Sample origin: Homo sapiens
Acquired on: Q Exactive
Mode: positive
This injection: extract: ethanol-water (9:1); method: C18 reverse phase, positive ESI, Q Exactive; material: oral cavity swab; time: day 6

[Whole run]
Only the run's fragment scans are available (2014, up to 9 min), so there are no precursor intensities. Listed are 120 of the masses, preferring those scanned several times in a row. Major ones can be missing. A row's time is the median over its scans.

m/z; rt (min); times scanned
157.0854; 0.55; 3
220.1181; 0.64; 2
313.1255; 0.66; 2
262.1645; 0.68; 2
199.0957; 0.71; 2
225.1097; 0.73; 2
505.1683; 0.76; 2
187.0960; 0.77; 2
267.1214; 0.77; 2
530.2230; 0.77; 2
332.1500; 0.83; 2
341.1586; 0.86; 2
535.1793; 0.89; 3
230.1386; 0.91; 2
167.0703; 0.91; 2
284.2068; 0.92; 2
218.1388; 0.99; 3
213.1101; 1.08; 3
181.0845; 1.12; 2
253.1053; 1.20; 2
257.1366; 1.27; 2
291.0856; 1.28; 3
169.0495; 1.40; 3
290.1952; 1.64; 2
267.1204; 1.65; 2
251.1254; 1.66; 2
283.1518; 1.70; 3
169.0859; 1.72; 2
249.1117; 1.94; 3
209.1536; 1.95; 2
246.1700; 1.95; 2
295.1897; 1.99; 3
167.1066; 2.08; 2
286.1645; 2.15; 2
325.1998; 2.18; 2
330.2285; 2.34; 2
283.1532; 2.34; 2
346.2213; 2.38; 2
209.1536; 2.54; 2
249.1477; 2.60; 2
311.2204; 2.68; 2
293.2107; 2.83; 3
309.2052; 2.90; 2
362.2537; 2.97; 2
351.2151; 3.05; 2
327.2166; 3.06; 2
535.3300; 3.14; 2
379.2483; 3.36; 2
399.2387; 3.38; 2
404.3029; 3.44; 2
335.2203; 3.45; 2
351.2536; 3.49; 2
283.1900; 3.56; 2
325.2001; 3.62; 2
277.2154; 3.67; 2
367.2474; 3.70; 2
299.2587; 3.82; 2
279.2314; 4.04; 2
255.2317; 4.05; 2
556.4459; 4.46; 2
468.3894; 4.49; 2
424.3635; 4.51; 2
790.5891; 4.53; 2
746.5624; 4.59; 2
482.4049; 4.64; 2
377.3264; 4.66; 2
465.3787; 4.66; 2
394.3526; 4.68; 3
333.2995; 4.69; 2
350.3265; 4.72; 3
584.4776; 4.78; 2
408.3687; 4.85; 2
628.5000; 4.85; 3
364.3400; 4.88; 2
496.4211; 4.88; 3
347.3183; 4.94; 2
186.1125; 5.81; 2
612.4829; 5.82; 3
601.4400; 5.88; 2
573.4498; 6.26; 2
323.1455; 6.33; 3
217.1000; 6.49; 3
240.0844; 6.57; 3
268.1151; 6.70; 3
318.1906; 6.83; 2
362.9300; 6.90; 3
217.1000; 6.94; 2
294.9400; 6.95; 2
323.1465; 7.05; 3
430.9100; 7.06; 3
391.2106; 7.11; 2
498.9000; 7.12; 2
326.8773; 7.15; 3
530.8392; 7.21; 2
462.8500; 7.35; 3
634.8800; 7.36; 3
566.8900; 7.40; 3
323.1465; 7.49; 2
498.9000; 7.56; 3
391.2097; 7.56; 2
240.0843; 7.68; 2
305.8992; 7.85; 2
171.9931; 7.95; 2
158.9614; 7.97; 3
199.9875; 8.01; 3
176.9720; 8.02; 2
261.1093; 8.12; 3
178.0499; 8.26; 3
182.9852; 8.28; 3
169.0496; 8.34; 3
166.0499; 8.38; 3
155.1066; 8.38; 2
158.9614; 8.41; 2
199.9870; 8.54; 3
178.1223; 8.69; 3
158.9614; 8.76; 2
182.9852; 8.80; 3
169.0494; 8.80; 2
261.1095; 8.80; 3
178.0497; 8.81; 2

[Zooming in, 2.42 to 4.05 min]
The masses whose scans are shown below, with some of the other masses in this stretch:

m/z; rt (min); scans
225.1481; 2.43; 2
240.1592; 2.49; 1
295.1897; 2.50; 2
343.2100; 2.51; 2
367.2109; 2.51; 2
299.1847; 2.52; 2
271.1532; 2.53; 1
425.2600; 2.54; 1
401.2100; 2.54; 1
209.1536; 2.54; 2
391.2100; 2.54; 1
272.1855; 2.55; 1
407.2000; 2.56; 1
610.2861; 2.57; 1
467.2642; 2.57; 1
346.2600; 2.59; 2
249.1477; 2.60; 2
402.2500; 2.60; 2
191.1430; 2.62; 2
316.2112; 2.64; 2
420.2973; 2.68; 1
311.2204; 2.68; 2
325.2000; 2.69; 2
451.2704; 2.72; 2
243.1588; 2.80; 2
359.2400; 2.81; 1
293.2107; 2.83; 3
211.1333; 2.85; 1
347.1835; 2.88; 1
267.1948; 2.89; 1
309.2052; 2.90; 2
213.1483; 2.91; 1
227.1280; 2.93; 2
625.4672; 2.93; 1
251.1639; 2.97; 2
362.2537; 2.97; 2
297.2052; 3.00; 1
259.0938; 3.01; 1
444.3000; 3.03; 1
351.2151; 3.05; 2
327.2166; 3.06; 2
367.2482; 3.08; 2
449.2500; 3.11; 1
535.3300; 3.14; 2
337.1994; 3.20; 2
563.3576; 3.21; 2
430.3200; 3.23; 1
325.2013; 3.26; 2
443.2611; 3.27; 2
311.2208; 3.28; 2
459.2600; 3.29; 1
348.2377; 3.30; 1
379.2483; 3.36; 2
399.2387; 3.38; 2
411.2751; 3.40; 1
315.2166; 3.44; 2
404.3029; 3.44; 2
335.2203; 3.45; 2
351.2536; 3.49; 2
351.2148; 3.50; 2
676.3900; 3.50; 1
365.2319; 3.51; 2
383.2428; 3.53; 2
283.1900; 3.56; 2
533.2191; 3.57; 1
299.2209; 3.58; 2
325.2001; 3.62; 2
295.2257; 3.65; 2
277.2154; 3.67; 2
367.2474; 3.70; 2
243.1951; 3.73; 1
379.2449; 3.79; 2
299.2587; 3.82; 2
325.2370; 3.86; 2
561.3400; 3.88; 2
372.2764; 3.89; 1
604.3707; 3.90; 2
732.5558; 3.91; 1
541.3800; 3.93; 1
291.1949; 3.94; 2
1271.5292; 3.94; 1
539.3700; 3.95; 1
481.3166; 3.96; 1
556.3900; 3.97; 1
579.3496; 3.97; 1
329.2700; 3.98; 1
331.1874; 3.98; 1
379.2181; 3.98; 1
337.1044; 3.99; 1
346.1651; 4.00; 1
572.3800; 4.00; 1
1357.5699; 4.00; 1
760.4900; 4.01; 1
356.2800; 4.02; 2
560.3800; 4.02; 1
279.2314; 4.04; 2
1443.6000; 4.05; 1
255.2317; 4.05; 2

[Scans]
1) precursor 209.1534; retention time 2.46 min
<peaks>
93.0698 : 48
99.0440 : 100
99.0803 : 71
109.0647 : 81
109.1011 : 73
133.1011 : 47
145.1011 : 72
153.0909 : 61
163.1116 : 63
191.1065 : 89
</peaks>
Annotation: C13H21O2+; most likely C13H20O2 as [M+H]+. No structure assigned. Confidence 0.85.

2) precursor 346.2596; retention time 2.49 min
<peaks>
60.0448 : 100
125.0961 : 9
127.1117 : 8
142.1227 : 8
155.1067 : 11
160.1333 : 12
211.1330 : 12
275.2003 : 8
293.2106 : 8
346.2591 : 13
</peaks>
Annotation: Ion formula probably C18H36NO5+. This scan alone may not settle the call. Confidence 0.78.

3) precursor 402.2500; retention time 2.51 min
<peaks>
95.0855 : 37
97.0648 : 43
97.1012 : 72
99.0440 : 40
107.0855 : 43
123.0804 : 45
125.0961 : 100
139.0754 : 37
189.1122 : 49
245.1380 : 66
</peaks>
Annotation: C20H36NO7+; most likely C20H32O7 as [M+NH4]+. No structure assigned. This scan alone may not settle the call. Confidence 0.79.

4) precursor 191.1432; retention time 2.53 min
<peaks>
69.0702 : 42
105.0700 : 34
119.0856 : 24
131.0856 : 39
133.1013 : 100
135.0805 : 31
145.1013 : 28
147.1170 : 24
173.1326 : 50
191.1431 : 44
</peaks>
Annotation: Composition C13H19O+; not identified further. Confidence 1.00.

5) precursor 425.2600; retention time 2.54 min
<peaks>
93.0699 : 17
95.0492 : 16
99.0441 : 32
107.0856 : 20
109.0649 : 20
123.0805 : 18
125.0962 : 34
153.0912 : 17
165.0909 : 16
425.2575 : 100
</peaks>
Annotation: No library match. No formula scored well. Low-mass fragments fit 107.0856 C8H11+, 93.0699 C7H9+.

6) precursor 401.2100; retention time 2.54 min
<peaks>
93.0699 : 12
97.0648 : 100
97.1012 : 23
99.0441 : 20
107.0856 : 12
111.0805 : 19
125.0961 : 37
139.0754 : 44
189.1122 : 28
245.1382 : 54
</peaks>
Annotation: Ion formula probably C19H33N2O5S+. This spectrum alone may not be enough to confirm it. Confidence 0.52.

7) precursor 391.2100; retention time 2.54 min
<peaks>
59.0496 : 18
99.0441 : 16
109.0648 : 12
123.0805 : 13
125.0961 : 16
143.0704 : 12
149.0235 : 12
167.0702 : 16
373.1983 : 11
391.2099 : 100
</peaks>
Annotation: Ion formula probably C20H32NaO6+. This scan alone may not settle the call. Confidence 0.53.

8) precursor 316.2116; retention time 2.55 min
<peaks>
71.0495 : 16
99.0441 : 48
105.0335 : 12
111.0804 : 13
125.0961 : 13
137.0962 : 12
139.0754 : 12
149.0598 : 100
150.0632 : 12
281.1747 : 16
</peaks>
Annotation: C16H30NO5+; most likely C16H26O5 as [M+NH4]+. No structure assigned. Confidence 0.93.

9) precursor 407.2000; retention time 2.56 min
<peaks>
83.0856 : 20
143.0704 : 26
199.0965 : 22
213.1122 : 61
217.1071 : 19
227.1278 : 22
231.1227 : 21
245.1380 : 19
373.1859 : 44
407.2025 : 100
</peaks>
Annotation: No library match. No formula scored well. Low-mass fragments fit 83.0856 C6H11+.

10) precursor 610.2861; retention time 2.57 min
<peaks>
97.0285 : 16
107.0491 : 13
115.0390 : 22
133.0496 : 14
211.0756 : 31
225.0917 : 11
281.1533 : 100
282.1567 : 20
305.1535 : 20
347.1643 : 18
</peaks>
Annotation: Tentatively Aceroside III, OCC1(O)COC(OCC2OC(OC3CCCCc4ccc(O)c(c4)Oc4ccc(cc4)CC3)C(O)C(O)C2O)C1O or a related isomer (C30H40O12, [M+NH4]+). Confidence 0.52.
Structure candidates for C30H40O12 [M+NH4]+, most likely first: Aceroside III, OCC1(O)COC(OCC2OC(OC3CCCCc4ccc(O)c(c4)Oc4ccc(cc4)CC3)C(O)C(O)C2O)C1O (0.34); OCC1(O)COC(OCC2OC(OC3CCCCc4ccc(O)c(c4)Oc4cccc(c4)CC3)C(O)C(O)C2O)C1O (0.13); other (0.53)

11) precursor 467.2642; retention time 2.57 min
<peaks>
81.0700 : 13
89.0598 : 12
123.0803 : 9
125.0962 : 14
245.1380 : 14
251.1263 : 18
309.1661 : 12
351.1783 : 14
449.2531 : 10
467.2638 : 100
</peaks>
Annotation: Ion formula probably C23H40NaO8+. This scan alone may not settle the call. Confidence 0.67.

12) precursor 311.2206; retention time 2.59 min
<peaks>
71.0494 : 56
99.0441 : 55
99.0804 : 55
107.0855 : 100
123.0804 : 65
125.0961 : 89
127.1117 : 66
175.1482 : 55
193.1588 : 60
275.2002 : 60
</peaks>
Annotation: Composition C18H31O4+; not identified further. Confidence 1.00.

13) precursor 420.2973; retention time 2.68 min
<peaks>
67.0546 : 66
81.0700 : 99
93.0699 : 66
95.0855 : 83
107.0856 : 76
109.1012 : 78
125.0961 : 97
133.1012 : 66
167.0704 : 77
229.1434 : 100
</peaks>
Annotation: C21H42NO7+; most likely C21H38O7 as [M+NH4]+. No structure assigned. Confidence 0.95.

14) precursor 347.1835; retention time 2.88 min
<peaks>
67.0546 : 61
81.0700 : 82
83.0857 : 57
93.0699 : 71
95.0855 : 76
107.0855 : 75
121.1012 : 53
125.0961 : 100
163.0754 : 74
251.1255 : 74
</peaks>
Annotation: Ion formula probably C18H28NaO5+. Confidence 0.60.

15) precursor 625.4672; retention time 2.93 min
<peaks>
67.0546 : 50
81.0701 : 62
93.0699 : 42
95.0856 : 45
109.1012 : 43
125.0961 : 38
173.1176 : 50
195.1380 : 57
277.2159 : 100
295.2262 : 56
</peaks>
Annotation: Composition C36H65O8+; not identified further. Confidence 0.96.

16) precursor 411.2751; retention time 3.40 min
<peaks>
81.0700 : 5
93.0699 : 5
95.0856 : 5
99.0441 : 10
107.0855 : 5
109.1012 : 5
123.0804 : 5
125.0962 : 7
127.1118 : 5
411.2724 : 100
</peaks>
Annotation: Composition C23H39O6+; not identified further. Another ion of the same compound would help confirm this. Confidence 0.92.

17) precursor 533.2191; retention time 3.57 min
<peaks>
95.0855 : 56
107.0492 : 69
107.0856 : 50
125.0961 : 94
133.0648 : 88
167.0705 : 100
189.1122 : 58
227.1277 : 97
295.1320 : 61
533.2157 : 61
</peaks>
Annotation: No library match. Tentative formulas, best first: C28H37O8S+ 0.09. Low-mass fragments fit 107.0856 C8H11+, 95.0855 C7H11+.

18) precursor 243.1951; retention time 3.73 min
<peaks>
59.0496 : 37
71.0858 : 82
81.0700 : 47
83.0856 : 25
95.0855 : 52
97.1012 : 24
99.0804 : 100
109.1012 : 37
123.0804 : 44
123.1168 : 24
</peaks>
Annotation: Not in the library, but it fragments like 16-hydroxypalmitic acid (O=C(O)CCCCCCCCCCCCCCCO) offset by -30.0470 = -C2H6. 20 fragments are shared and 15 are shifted. Ion C14H27O3+, neutral C14H26O3. The scaffold is a hypothesis.

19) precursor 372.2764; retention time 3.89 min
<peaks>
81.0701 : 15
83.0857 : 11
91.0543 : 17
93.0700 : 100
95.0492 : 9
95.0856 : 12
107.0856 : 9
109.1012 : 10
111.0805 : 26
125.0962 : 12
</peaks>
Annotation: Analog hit: 14-hydroxy-14-(hydroxymethyl)-5,9-dimethyltetracyclo[11.2.1.0,.0,]hexadecane-5-carboxylic acid | CC1(C(=O)O)CCCC2(C)C3CCC4CC3(CCC12)CC4(O)CO | [M+NH4]+ | delta +18.0106 | +H2O. (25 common, 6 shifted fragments) That gives C20H38NO5+. The link is tentative.

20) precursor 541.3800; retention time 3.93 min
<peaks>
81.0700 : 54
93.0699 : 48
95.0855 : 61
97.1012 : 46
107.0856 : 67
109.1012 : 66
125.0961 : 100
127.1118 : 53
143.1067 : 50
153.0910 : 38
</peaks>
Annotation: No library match. No formula scored well. Low-mass fragments fit 109.1012 C8H13+, 107.0856 C8H11+, 95.0855 C7H11+, 93.0699 C7H9+, 81.0700 C6H9+.

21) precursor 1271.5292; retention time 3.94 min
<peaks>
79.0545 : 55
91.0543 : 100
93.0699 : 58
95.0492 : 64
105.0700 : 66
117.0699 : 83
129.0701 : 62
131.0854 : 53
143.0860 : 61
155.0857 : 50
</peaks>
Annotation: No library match. No formula scored well. Low-mass fragments fit 143.0860 C11H11+, 129.0701 C10H9+, 117.0699 C9H9+, 105.0700 C8H9+, 91.0543 C7H7+. Commonly read as 91.0543 (benzyl or tropylium), though other structures fit.

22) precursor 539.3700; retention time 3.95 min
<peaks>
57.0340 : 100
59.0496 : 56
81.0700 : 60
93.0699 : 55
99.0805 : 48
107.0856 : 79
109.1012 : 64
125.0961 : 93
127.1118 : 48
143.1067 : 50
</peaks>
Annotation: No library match. Tentative formulas, best first: C27H56O8P+ 0.19; C34H51O5+ 0.11; C29H51N2O7+ 0.10. Low-mass fragments fit 109.1012 C8H13+, 107.0856 C8H11+, 81.0700 C6H9+, 59.0496 C3H7O+, 57.0340 C3H5O+.

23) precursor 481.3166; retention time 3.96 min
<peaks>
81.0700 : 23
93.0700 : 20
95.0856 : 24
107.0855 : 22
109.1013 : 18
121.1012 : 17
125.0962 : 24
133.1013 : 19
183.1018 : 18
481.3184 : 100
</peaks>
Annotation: Composition C27H45O7+; not identified further. This scan alone may not settle the call. Confidence 0.95.

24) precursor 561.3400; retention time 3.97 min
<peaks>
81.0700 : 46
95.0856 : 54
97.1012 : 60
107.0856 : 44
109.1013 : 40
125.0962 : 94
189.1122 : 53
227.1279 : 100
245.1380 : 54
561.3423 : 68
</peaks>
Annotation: C30H50NaO8+; most likely C30H50O8 as [M+Na]+. No structure assigned. This scan alone may not settle the call. Confidence 0.82.

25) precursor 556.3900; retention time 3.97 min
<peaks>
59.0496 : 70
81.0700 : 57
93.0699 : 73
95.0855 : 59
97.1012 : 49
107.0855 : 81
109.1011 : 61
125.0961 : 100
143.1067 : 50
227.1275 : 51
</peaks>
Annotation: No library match. No formula scored well. Low-mass fragments fit 109.1011 C8H13+, 107.0855 C8H11+, 95.0855 C7H11+, 93.0699 C7H9+, 59.0496 C3H7O+.

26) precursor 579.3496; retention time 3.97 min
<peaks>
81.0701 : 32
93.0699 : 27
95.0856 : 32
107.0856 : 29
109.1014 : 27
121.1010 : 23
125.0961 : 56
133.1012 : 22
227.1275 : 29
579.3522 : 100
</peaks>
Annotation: Ion formula probably C30H52NaO9+. Another ion of the same compound would help confirm this. Confidence 0.77.

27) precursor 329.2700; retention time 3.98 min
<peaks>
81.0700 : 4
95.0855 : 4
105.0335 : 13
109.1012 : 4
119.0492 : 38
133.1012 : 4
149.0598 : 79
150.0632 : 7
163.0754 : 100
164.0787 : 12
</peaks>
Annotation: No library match. Tentative formulas, best first: C19H37O4+ 0.23.

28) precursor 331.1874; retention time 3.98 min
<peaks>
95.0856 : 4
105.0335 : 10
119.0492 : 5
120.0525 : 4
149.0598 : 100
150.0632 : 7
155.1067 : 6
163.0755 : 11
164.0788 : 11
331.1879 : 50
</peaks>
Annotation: [M+Na]+ of C18H28O4; best candidate, uncertain: 2-(2-heptoxyethoxy)ethyl benzoate, CCCCCCCOCCOCCOC(=O)c1ccccc1. Confidence 0.55.
Structure candidates for C18H28O4 [M+Na]+, most likely first: 2-(2-heptoxyethoxy)ethyl benzoate, CCCCCCCOCCOCCOC(=O)c1ccccc1 (0.55); other (0.45)

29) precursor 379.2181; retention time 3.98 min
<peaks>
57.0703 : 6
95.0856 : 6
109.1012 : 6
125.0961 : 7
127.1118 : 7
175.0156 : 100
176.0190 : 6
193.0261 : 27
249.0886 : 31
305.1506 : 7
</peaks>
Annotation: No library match. No formula scored well. Low-mass fragments fit 109.1012 C8H13+, 95.0856 C7H11+, 57.0703 C4H9+.

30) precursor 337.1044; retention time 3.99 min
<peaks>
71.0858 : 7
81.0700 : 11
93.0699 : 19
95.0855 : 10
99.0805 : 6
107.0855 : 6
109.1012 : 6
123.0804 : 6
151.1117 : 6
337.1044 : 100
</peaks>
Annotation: C18H18NaO5+; most likely C18H18O5 as [M+Na]+. No structure assigned. Confidence 0.77.

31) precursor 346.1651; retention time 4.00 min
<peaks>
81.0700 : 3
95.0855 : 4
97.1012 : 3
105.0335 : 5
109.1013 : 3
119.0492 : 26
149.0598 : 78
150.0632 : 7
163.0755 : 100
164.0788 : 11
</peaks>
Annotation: Tentatively 2-(2-benzoyloxyethoxy)ethyl 4-methylbenzoate, Cc1ccc(C(=O)OCCOCCOC(=O)c2ccccc2)cc1 or a related isomer (C19H20O5, [M+NH4]+). Confidence 0.50. Likely class: Benzene and substituted derivatives.
Structure candidates for C19H20O5 [M+NH4]+, most likely first: 2-(2-benzoyloxyethoxy)ethyl 4-methylbenzoate, Cc1ccc(C(=O)OCCOCCOC(=O)c2ccccc2)cc1 (0.39); Cc1cccc(C(=O)OCCOCCOC(=O)c2ccccc2)c1 (in silico) (0.04); other (0.57)

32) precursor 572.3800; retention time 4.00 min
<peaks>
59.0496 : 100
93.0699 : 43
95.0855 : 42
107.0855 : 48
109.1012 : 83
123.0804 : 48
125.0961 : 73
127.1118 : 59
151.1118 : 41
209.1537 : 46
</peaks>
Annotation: Ion formula probably C30H54NO9+. Another ion of the same compound would help confirm this. Confidence 0.72.

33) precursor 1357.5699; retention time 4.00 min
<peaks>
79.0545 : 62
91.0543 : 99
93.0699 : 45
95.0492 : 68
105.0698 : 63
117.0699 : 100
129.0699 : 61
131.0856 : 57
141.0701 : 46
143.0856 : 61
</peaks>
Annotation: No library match. No formula scored well. Low-mass fragments fit 129.0699 C10H9+, 117.0699 C9H9+, 105.0698 C8H9+, 91.0543 C7H7+, 79.0545 C6H7+. Commonly read as 91.0543 (benzyl or tropylium), though other structures fit.

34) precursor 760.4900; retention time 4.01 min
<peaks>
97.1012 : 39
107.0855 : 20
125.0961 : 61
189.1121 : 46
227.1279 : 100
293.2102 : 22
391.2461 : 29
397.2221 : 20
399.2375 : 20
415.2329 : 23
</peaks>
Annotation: Ion formula probably C39H70NO13+. This scan alone may not settle the call. Confidence 0.68.

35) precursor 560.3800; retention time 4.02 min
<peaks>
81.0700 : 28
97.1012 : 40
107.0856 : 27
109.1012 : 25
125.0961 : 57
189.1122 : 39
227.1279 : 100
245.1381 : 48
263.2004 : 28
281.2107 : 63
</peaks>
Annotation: Ion formula probably C29H54NO9+. This scan alone may not settle the call. Confidence 0.71.

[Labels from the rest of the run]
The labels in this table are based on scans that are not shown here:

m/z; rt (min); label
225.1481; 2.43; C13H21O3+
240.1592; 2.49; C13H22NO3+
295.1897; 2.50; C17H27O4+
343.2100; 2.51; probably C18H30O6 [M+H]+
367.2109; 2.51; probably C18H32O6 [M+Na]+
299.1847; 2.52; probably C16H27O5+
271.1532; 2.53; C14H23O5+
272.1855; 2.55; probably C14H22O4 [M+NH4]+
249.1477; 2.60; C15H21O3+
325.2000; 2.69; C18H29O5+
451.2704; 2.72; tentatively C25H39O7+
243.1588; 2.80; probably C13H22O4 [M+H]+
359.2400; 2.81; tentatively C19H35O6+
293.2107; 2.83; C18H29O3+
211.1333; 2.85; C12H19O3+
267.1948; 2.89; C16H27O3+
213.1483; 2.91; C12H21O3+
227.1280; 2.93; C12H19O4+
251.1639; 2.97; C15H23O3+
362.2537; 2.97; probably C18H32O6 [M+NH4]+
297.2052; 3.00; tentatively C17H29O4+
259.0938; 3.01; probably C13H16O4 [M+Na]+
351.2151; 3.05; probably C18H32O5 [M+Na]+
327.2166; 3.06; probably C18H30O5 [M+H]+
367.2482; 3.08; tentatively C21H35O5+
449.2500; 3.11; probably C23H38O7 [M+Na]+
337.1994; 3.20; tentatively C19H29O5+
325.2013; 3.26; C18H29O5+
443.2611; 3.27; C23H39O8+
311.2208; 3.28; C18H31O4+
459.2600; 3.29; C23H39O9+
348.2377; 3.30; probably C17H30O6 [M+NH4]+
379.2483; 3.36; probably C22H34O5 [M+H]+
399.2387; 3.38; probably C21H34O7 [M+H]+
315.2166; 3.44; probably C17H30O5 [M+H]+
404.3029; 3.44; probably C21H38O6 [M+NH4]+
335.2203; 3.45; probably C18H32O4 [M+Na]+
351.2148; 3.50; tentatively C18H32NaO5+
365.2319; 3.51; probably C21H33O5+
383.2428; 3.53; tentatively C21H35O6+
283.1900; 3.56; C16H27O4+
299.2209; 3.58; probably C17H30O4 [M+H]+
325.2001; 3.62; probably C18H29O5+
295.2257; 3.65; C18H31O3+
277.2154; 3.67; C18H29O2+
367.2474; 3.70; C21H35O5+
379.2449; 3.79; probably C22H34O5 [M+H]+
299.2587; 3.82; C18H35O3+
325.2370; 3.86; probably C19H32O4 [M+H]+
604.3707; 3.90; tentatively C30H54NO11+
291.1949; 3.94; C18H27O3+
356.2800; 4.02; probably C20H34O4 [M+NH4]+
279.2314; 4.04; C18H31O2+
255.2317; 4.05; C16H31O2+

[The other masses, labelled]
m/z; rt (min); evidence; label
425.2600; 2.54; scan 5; no label
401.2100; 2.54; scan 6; tentatively C19H33N2O5S+
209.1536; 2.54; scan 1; probably C13H20O2 [M+H]+
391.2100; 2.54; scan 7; tentatively C20H32NaO6+
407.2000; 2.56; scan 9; no label
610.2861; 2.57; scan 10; tentatively Aceroside III or an isomer, C30H40O12 [M+NH4]+
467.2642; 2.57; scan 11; tentatively C23H40NaO8+
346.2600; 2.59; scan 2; tentatively C18H36NO5+
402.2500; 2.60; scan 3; probably C20H32O7 [M+NH4]+
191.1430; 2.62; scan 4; C13H19O+
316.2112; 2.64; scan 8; probably C16H26O5 [M+NH4]+
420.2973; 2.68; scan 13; probably C21H38O7 [M+NH4]+
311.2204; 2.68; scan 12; C18H31O4+
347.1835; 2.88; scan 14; tentatively C18H28NaO5+
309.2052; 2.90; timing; probably [M+H-2H2O]+ of the molecule that gives 362.2537 (C18H32O6)
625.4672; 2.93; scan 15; C36H65O8+
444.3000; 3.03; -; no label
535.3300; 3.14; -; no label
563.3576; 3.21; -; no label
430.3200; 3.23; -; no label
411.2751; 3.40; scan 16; probably C23H39O6+
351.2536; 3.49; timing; probably [M+H-2H2O]+ of the molecule that gives 404.3029 (C21H38O6)
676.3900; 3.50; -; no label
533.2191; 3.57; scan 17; no label
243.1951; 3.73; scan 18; C14H27O3+
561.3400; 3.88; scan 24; probably C30H50O8 [M+Na]+
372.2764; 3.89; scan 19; C20H38NO5+
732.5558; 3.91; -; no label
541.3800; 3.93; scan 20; no label
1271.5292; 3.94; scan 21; no label
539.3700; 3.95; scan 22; no label
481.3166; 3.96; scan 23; probably C27H45O7+
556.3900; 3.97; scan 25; no label
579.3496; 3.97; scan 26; tentatively C30H52NaO9+
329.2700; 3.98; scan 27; no label
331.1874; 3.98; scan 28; tentatively 2-(2-heptoxyethoxy)ethyl benzoate, C18H28O4 [M+Na]+, usually a lab contaminant
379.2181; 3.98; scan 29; no label
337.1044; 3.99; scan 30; probably C18H18O5 [M+Na]+
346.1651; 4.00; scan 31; tentatively 2-(2-benzoyloxyethoxy)ethyl 4-methylbenzoate or an isomer, C19H20O5 [M+NH4]+, usually a lab contaminant
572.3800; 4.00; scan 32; tentatively C30H54NO9+
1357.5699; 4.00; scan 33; no label
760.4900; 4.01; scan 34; tentatively C39H70NO13+
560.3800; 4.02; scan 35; tentatively C29H54NO9+
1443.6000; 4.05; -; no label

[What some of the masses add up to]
- At 2.97 min, 2 masses probably come from one molecule, C18H32O6: 362.2537 [M+NH4]+ and 309.2052 [M+H-2H2O]+.
- At 3.44 min, 2 masses probably come from one molecule, C21H38O6: 404.3029 [M+NH4]+ and 351.2536 [M+H-2H2O]+.